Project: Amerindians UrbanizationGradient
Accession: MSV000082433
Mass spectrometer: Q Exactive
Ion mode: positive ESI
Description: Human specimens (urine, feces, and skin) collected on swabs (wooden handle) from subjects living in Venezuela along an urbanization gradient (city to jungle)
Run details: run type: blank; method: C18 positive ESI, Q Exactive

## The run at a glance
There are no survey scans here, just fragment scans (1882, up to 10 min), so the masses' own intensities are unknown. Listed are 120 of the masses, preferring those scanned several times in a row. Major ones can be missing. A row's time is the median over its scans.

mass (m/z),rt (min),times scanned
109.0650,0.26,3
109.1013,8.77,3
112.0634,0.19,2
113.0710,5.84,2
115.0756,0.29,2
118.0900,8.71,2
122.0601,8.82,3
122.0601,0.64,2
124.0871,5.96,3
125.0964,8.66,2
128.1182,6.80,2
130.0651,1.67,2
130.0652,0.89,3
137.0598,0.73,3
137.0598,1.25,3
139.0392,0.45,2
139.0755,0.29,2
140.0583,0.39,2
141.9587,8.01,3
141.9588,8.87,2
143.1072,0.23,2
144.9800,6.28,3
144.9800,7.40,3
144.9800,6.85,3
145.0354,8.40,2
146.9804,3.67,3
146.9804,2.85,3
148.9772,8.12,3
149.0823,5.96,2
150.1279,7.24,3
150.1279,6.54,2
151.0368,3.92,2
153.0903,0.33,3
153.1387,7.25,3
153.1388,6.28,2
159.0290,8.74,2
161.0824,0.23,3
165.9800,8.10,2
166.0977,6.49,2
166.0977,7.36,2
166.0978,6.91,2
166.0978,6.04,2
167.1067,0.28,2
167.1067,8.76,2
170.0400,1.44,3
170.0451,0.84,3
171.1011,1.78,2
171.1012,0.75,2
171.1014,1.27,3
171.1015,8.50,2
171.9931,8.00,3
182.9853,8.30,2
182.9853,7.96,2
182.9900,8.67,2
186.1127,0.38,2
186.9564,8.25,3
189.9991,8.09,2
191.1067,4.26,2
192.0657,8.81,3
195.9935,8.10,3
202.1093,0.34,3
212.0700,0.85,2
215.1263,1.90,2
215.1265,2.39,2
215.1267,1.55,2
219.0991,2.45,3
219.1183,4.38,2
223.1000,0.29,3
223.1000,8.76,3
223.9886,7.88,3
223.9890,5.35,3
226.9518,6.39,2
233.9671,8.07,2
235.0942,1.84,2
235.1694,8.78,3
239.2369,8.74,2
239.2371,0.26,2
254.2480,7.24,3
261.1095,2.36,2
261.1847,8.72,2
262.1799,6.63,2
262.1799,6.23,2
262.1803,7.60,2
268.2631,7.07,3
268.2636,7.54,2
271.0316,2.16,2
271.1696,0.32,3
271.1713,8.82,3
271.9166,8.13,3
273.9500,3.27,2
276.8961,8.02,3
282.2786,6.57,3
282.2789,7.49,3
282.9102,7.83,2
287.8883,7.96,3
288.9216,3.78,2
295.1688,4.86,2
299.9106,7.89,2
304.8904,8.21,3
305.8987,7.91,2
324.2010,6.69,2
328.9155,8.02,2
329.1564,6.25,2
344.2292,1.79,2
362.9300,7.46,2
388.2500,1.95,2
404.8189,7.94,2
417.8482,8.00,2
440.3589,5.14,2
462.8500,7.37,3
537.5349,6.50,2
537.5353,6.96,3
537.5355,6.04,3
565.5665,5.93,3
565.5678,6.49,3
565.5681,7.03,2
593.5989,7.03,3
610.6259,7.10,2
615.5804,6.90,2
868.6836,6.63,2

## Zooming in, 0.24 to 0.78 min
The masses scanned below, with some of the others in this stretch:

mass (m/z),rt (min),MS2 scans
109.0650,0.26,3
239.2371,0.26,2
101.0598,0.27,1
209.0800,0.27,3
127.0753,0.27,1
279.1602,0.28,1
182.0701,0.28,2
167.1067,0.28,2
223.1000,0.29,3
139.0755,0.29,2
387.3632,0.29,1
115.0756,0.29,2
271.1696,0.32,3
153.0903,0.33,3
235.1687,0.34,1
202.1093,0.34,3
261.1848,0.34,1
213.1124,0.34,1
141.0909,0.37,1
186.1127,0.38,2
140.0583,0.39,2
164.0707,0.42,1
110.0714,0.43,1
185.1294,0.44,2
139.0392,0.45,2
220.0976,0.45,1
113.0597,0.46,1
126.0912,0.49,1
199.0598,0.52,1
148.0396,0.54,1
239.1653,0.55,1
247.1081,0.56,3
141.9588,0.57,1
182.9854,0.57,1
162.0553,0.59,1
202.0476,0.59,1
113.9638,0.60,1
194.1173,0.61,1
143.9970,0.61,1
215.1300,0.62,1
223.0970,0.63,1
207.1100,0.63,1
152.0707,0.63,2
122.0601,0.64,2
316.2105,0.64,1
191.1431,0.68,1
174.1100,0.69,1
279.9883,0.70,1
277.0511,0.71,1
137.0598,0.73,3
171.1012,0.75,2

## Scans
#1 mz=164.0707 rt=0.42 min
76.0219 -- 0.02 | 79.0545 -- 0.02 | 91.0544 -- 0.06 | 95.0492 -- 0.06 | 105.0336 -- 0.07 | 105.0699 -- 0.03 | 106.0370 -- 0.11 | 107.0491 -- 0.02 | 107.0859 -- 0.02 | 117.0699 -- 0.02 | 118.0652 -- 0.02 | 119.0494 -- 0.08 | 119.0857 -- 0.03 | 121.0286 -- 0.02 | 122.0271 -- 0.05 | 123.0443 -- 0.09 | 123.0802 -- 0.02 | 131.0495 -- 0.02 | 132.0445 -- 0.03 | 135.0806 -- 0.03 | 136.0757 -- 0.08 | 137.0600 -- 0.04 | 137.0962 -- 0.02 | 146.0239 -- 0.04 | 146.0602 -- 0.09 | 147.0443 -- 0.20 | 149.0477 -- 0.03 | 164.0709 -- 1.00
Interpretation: The ion is C9H10NO2+.
Fragment ions:
  m/z 164.0709 C9H10NO2+ precursor
  m/z 147.0443 C9H7O2+ (loss of NH3)
  m/z 146.0602 C9H8NO+ (loss of H2O)
  m/z 137.0600 C8H9O2+ (loss of HCN)
  m/z 136.0757 C8H10NO+ (loss of CO)
  m/z 132.0445 C8H6NO+ (loss of CH4O)
  m/z 123.0443 C7H7O2+ (loss of C2H3N)
  m/z 121.0286 C7H5O2+ (loss of C2H5N)
  m/z 119.0494 C8H7O+ (loss of CH3NO)
  m/z 118.0652 C8H8N+ (loss of CH2O2)
  m/z 107.0491 C7H7O+ (loss of C2H3NO)
  m/z 105.0699 C8H9+ (loss of CHNO2)
  m/z 105.0336 C7H5O+ (loss of C2H5NO)
  m/z 95.0492 C6H7O+ (loss of C3H3NO)
  m/z 91.0544 C7H7+ (loss of C2H3NO2)
  m/z 79.0545 C6H7+ (loss of C3H3NO2)

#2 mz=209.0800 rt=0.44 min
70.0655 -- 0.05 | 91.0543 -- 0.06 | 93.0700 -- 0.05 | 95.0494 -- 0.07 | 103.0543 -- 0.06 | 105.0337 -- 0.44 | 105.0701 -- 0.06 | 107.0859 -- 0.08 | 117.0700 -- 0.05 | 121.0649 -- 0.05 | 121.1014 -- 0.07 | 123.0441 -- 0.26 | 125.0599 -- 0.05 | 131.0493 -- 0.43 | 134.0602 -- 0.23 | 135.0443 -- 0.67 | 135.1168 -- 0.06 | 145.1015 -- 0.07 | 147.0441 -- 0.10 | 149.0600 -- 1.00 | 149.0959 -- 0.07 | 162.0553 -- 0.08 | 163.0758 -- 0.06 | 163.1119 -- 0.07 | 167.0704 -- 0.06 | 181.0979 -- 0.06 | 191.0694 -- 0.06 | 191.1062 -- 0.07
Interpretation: The ion is C11H13O4+.
Fragment ions:
  m/z 167.0704 C9H11O3+ (loss of C2H2O)
  m/z 163.0758 C10H11O2+ (loss of CH2O2)
  m/z 149.0600 C9H9O2+ (loss of C2H4O2)
  m/z 147.0441 C9H7O2+ (loss of C2H6O2)
  m/z 135.0443 C8H7O2+ (loss of C3H6O2)
  m/z 131.0493 C9H7O+ (loss of C2H6O3)
  m/z 125.0599 C7H9O2+ (loss of C4H4O2)
  m/z 123.0441 C7H7O2+ (loss of C4H6O2)
  m/z 121.1014 C9H13+ (loss of C2O4)
  m/z 121.0649 C8H9O+ (loss of C3H4O3)
  m/z 117.0700 C9H9+ (loss of C2H4O4)
  m/z 107.0859 C8H11+ (loss of C3H2O4)
  m/z 105.0701 C8H9+ (loss of C3H4O4)
  m/z 105.0337 C7H5O+ (loss of C4H8O3)
  m/z 103.0543 C8H7+ (loss of C3H6O4)
  m/z 95.0494 C6H7O+ (loss of C5H6O3)
  m/z 93.0700 C7H9+ (loss of C4H4O4)
  m/z 91.0543 C7H7+ (loss of C4H6O4)

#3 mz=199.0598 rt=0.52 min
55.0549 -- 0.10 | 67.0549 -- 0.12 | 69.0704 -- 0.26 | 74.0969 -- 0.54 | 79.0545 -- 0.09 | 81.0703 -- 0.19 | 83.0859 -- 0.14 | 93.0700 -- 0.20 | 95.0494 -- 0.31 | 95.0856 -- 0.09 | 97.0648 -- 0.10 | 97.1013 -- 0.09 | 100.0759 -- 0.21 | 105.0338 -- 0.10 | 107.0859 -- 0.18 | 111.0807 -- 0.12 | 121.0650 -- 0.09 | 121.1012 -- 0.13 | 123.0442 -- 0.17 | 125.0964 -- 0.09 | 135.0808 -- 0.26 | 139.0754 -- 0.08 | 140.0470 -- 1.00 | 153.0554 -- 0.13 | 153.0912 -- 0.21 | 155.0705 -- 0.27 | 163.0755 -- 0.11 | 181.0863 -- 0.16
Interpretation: C9H11O5+; most likely C9H10O5 as [M+H]+. No structure assigned. Class: Benzene and substituted derivatives.
Fragment ions:
  m/z 155.0705 C8H11O3+ (loss of CO2)
  m/z 153.0554 C8H9O3+ (loss of CH2O2)
  m/z 140.0470 C7H8O3+•
  m/z 123.0442 C7H7O2+ (loss of C2H4O3)
  m/z 121.0650 C8H9O+ (loss of CH2O4)
  m/z 111.0807 C7H11O+ (loss of C2O4)
  m/z 105.0338 C7H5O+ (loss of C2H6O4)
  m/z 97.0648 C6H9O+ (loss of C3H2O4)
  m/z 95.0494 C6H7O+ (loss of C3H4O4)
  m/z 93.0700 C7H9+ (loss of C2H2O5)
  m/z 83.0859 C6H11+ (loss of C3O5)
  m/z 81.0703 C6H9+ (loss of C3H2O5)
  m/z 79.0545 C6H7+ (loss of C3H4O5)
  m/z 69.0704 C5H9+ (loss of C4H2O5)
  m/z 67.0549 C5H7+ (loss of C4H4O5)
  m/z 55.0549 C4H7+ (loss of C5H4O5)
Possible structures for C9H10O5 [M+H]+ (probability):
  0.12 Syringic acid, COc1cc(C(=O)O)cc(OC)c1O
  0.12 3-Hydroxy-4,5-dimethoxybenzoic acid, COc1cc(C(=O)O)cc(O)c1OC
  0.76 other

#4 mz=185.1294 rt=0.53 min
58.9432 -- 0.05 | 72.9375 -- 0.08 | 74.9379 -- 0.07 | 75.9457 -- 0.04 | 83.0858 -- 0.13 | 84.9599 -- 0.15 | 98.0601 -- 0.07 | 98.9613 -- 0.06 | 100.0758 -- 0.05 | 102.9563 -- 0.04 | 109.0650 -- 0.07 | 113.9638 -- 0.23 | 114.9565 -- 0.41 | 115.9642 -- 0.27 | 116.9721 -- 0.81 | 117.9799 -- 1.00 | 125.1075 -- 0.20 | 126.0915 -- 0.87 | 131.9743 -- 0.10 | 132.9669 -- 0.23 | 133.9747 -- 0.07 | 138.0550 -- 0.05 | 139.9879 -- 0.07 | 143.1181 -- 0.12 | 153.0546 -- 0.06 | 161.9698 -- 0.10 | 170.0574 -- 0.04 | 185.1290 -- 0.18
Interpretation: C9H17N2O2+; most likely C9H16N2O2 as [M+H]+. No structure assigned. Some main peaks are unassigned, so the spectrum may be mixed.

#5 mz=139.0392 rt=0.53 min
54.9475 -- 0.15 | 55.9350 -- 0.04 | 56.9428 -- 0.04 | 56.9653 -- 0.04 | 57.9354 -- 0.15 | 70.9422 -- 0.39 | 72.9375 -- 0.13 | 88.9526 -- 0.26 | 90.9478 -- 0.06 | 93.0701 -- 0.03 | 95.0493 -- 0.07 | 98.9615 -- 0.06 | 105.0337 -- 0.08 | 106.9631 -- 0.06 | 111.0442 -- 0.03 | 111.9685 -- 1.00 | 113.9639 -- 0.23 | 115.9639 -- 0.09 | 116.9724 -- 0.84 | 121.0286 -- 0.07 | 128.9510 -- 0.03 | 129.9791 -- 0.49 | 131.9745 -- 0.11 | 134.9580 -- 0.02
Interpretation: C7H7O3+; most likely C7H6O3 as [M+H]+. No structure assigned. Some main peaks are unassigned, so the spectrum may be mixed.

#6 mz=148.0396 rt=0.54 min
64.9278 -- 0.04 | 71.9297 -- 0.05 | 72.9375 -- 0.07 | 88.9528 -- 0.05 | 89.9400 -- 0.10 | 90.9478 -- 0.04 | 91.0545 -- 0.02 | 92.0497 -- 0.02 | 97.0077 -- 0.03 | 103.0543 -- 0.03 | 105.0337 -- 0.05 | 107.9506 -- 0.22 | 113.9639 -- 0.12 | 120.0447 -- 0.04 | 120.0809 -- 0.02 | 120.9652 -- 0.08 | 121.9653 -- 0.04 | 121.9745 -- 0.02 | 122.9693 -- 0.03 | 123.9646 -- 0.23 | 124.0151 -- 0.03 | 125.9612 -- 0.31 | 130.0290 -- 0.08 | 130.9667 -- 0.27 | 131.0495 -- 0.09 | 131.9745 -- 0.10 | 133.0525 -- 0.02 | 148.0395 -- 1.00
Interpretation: The ion is C8H6NO2+. This scan alone may not settle the call.

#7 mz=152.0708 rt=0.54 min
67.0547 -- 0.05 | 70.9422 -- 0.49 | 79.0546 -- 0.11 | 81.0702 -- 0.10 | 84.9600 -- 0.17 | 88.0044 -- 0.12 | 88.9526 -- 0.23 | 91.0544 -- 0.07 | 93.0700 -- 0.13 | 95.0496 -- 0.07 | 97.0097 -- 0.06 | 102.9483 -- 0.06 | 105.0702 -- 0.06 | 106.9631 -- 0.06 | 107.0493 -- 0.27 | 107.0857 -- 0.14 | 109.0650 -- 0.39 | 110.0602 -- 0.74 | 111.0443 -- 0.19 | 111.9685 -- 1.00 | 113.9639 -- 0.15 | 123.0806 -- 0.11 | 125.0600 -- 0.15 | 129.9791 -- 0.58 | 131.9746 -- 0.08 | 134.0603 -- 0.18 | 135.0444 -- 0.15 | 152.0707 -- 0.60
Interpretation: C8H10NO2+; most likely C8H9NO2 as [M+H]+. No structure assigned.

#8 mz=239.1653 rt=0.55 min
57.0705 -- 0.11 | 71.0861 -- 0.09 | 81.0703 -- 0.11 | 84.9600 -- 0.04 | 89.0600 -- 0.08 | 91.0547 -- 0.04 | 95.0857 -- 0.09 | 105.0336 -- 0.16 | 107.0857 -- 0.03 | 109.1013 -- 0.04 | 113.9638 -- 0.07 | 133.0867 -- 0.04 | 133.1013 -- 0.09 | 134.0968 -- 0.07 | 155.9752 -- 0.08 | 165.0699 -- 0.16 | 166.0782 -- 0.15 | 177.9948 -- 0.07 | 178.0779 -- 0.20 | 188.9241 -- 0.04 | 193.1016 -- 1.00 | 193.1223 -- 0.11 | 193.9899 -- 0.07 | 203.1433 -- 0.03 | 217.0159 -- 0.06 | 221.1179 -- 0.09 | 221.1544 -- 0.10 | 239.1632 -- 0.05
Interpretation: Tentative composition C14H23O3+. This scan alone may not settle the call. Some main peaks are unassigned, so the spectrum may be mixed.

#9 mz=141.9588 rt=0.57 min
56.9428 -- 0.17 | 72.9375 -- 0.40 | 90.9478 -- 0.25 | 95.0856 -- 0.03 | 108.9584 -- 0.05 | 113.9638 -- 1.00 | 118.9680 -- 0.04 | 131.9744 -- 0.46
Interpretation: Reads as inorganic or metal-containing ion.

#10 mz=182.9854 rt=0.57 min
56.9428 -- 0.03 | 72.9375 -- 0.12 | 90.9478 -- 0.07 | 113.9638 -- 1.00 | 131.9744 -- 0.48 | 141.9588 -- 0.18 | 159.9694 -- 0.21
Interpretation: Reads as inorganic or metal-containing ion.

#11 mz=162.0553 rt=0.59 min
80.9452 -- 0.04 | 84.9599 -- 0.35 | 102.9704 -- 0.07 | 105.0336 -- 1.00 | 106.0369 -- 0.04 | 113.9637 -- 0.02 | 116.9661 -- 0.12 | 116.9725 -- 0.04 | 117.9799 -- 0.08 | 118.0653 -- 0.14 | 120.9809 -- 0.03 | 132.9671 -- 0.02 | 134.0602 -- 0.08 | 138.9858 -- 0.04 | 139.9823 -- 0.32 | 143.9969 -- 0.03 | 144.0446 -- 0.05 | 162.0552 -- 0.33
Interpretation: Tentative composition C9H8NO2+.
Fragment ions:
  m/z 162.0552 C9H8NO2+ precursor
  m/z 144.0446 C9H6NO+ (loss of H2O)
  m/z 134.0602 C8H8NO+ (loss of CO)
  m/z 118.0653 C8H8N+ (loss of CO2)
  m/z 105.0336 C7H5O+ (loss of C2H3NO)

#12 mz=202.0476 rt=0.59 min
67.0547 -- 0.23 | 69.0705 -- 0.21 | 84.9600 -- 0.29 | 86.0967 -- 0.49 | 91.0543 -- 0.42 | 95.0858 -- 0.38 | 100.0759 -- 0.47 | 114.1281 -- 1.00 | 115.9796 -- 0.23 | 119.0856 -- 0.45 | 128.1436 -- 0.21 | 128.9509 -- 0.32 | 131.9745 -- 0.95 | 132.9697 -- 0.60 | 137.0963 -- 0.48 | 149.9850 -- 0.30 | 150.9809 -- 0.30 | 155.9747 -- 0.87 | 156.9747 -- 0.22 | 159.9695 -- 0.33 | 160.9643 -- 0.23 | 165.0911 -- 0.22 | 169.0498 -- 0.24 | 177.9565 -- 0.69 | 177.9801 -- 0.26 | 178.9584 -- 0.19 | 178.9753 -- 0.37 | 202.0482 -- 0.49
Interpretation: Tentative composition C9H9NNaO3+. Another ion of the same compound would help confirm this. Some main peaks are unassigned, so the spectrum may be mixed.

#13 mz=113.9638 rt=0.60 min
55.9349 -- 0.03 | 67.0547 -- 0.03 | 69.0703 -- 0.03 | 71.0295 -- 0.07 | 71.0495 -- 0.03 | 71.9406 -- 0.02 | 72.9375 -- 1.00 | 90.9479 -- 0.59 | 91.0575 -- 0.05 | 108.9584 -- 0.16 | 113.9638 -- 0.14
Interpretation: Reads as iron adduct ion (FeC2H4NO+).

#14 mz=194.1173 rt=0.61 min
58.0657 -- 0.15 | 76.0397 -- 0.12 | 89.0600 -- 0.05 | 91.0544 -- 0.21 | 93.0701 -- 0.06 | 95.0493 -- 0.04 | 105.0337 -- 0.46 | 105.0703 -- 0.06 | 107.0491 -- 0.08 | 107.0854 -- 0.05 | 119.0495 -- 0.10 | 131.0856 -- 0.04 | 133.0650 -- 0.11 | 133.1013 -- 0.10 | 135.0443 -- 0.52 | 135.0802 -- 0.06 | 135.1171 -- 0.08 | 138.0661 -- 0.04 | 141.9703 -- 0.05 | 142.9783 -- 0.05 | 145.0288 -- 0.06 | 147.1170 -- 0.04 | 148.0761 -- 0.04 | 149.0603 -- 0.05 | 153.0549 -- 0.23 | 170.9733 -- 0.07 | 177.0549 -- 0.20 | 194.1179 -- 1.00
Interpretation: Tentative composition C11H16NO2+.
Fragment ions:
  m/z 194.1179 C11H16NO2+ precursor
  m/z 149.0603 C9H9O2+ (loss of C2H7N)
  m/z 148.0761 C9H10NO+ (loss of C2H6O)
  m/z 135.1171 C10H15+ (loss of CHNO2)
  m/z 135.0802 C9H11O+ (loss of C2H5NO)
  m/z 135.0443 C8H7O2+ (loss of C3H9N)
  m/z 133.1013 C10H13+ (loss of CH3NO2)
  m/z 133.0650 C9H9O+ (loss of C2H7NO)
  m/z 131.0856 C10H11+ (loss of CH5NO2)
  m/z 119.0495 C8H7O+ (loss of C3H9NO)
  m/z 107.0854 C8H11+ (loss of C3H5NO2)
  m/z 107.0491 C7H7O+ (loss of C4H9NO)
  m/z 105.0703 C8H9+ (loss of C3H7NO2)
  m/z 105.0337 C7H5O+ (loss of C4H11NO)
  m/z 95.0493 C6H7O+ (loss of C5H9NO)
  m/z 93.0701 C7H9+ (loss of C4H7NO2)
  m/z 91.0544 C7H7+ (loss of C4H9NO2)
  m/z 76.0397 C2H6NO2+ (loss of C9H10)
  m/z 58.0657 C3H8N+ (loss of C8H8O2)

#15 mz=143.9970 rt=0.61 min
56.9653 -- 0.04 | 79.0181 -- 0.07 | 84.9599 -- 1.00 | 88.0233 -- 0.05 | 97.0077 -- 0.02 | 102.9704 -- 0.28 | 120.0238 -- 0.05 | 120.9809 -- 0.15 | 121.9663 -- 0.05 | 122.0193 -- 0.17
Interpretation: Reads as inorganic or metal-containing ion.

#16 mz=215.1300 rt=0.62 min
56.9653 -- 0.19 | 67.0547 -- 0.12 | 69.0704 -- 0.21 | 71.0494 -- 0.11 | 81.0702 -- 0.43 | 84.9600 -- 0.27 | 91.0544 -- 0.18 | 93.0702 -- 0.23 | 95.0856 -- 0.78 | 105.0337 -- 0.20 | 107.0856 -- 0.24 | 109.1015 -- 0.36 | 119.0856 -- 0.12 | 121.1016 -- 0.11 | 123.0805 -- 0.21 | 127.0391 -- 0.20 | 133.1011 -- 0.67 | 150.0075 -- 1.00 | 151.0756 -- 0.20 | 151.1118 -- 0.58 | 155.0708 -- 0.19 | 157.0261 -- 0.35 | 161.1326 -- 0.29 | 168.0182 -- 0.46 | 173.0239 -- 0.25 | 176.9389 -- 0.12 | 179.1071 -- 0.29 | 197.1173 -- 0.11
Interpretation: By mass alone: 161.1326 C12H17+, 155.0708 C8H11O3+, 151.1118 C10H15O+, 121.1016 C9H13+, 109.1015 C8H13+, 107.0856 C8H11+, 95.0856 C7H11+, 93.0702 C7H9+, 81.0702 C6H9+, 71.0494 C4H7O+, 69.0704 C5H9+, 67.0547 C5H7+. No formula scored well. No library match.

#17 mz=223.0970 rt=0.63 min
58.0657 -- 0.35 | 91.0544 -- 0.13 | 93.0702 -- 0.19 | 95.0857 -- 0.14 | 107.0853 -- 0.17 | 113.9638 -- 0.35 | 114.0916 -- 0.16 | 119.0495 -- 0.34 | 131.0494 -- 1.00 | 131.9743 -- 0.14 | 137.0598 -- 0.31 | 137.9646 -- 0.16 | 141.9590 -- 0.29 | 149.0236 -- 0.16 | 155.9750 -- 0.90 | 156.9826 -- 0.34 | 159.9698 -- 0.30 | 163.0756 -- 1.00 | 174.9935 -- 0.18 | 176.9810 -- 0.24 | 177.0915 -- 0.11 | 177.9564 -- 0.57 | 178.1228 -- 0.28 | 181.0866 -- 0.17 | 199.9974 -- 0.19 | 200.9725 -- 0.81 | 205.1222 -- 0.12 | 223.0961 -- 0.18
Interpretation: The ion is C12H15O4+. May be an in-source fragment. Some main peaks are unassigned, so the spectrum may be mixed.

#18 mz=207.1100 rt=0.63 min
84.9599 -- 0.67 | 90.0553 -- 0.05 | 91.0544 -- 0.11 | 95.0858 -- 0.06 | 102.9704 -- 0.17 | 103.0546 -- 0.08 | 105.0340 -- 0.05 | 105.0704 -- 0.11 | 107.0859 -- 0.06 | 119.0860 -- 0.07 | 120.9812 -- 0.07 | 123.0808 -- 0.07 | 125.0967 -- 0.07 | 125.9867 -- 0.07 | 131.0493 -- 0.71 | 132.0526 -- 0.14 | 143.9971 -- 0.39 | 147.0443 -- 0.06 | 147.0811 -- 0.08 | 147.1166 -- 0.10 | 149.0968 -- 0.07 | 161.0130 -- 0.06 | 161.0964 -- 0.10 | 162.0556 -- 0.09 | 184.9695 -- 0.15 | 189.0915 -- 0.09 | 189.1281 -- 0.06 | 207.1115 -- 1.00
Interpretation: Tentative composition C9H16N2NaO2+. Another ion of the same compound would help confirm this. Some main peaks are unassigned, so the spectrum may be mixed.

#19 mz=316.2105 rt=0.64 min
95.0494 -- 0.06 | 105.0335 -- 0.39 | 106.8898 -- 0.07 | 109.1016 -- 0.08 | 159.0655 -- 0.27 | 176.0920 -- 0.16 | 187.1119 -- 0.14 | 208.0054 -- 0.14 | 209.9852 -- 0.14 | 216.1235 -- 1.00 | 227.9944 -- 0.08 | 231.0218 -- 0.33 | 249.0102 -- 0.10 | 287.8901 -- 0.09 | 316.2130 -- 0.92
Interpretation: Tentative composition C16H30NO5+.
Fragment ions:
  m/z 316.2130 C16H30NO5+ precursor
  m/z 216.1235 C10H18NO4+ (loss of C6H12O)
  m/z 187.1119 C13H15O+
  m/z 176.0920 C7H14NO4+ (loss of C9H16O)
  m/z 159.0655 C7H11O4+ (loss of C9H19NO)
  m/z 109.1016 C8H13+
  m/z 105.0335 C7H5O+
  m/z 95.0494 C6H7O+
Possible structures for C16H29NO5 [M+H]+ (probability):
  0.07 COC(=O)CCC(=O)OCCN1C(C)(C)CC(O)CC1(C)C
  0.03 C=C(CC(=O)OC)OOCCN1C(C)(C)CC(O)CC1(C)C
  0.90 other

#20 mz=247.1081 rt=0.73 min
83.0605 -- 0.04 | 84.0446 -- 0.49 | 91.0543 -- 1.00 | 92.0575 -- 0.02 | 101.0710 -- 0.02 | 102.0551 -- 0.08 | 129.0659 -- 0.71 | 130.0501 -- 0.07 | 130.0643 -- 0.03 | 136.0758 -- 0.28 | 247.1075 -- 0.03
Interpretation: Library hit: Antineoplaston A10; C13H14N2O3; [M+H]+; O=C1CCC(NC(=O)Cc2ccccc2)C(=O)N1. Belongs to Organic acids and derivatives / Carboxylic acids and derivatives.
Fragment ions:
  m/z 247.1075 C13H15N2O3+ precursor
  m/z 136.0758 C8H10NO+ (piece *NC(=O)Cc1ccccc1)
  m/z 129.0659 C5H9N2O2+ (piece *NC1CCC(=O)NC1=O)
  m/z 101.0710 C4H9N2O+ (loss of C9H6O2)
  m/z 91.0543 C7H7+ benzyl/tropylium
  m/z 84.0446 C4H6NO+ (loss of C9H9NO2)
  m/z 83.0605 C4H7N2+ (loss of C9H8O3)

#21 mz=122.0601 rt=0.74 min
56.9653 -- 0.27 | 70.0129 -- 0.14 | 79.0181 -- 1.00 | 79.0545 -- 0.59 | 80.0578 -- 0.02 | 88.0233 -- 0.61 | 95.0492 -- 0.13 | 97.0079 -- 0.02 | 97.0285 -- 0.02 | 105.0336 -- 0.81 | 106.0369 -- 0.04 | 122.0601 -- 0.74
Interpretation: The ion is C7H8NO+. Class: Benzene and substituted derivatives.
Fragment ions:
  m/z 122.0601 C7H8NO+ precursor
  m/z 105.0336 C7H5O+ (loss of NH3)
  m/z 95.0492 C6H7O+ (loss of HCN)
  m/z 79.0545 C6H7+ (loss of HNCO)
  m/z 79.0181 C5H3O+ (loss of C2H5N)

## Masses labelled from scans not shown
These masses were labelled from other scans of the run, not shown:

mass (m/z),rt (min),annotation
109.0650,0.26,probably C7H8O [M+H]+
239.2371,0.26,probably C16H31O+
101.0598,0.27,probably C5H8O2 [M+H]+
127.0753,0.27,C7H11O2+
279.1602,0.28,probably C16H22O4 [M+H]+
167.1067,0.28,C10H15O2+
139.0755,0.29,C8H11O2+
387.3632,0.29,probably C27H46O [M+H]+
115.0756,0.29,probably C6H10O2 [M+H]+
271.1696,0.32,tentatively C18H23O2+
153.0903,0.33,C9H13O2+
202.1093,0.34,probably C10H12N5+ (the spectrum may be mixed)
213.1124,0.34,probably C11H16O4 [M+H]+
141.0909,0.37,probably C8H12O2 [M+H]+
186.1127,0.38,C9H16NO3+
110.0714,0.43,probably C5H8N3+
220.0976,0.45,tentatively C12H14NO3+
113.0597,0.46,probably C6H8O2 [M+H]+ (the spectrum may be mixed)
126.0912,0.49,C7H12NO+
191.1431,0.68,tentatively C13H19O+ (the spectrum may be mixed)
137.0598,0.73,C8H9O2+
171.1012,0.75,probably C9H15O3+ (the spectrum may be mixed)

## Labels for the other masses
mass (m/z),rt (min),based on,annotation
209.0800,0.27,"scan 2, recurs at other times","C11H13O4+ (perhaps background, or a peak's tail)"
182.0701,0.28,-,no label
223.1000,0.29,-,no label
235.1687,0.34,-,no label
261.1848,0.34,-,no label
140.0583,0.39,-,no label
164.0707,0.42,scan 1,C9H10NO2+
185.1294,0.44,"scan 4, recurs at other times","probably C9H16N2O2 [M+H]+ (the spectrum may be mixed) (perhaps background, or a peak's tail)"
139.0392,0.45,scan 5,probably C7H6O3 [M+H]+ (the spectrum may be mixed)
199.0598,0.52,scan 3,probably C9H10O5 [M+H]+
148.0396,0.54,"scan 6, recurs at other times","probably C8H6NO2+ (perhaps background, or a peak's tail)"
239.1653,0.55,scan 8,tentatively C14H23O3+ (the spectrum may be mixed)
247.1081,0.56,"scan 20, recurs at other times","putatively Antineoplaston A10, C13H14N2O3 [M+H]+ (perhaps background, or a peak's tail)"
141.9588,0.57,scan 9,probably an inorganic or metal-containing ion
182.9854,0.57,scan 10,probably an inorganic or metal-containing ion
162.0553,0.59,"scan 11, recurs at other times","tentatively C9H8NO2+ (perhaps background, or a peak's tail)"
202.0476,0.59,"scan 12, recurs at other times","tentatively C9H9NNaO3+ (the spectrum may be mixed) (perhaps background, or a peak's tail)"
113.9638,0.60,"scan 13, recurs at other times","probably an iron adduct ion (perhaps background, or a peak's tail)"
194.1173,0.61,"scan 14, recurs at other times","tentatively C11H16NO2+ (perhaps background, or a peak's tail)"
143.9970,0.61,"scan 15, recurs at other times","probably an inorganic or metal-containing ion (perhaps background, or a peak's tail)"
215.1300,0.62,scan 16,no label
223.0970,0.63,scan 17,probably C12H15O4+ (the spectrum may be mixed)
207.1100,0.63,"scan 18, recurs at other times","tentatively C9H16N2NaO2+ (the spectrum may be mixed) (perhaps background, or a peak's tail)"
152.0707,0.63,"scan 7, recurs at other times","probably C8H9NO2 [M+H]+ (perhaps background, or a peak's tail)"
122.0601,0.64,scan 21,C7H8NO+
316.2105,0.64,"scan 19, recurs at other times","tentatively C16H30NO5+ (perhaps background, or a peak's tail)"
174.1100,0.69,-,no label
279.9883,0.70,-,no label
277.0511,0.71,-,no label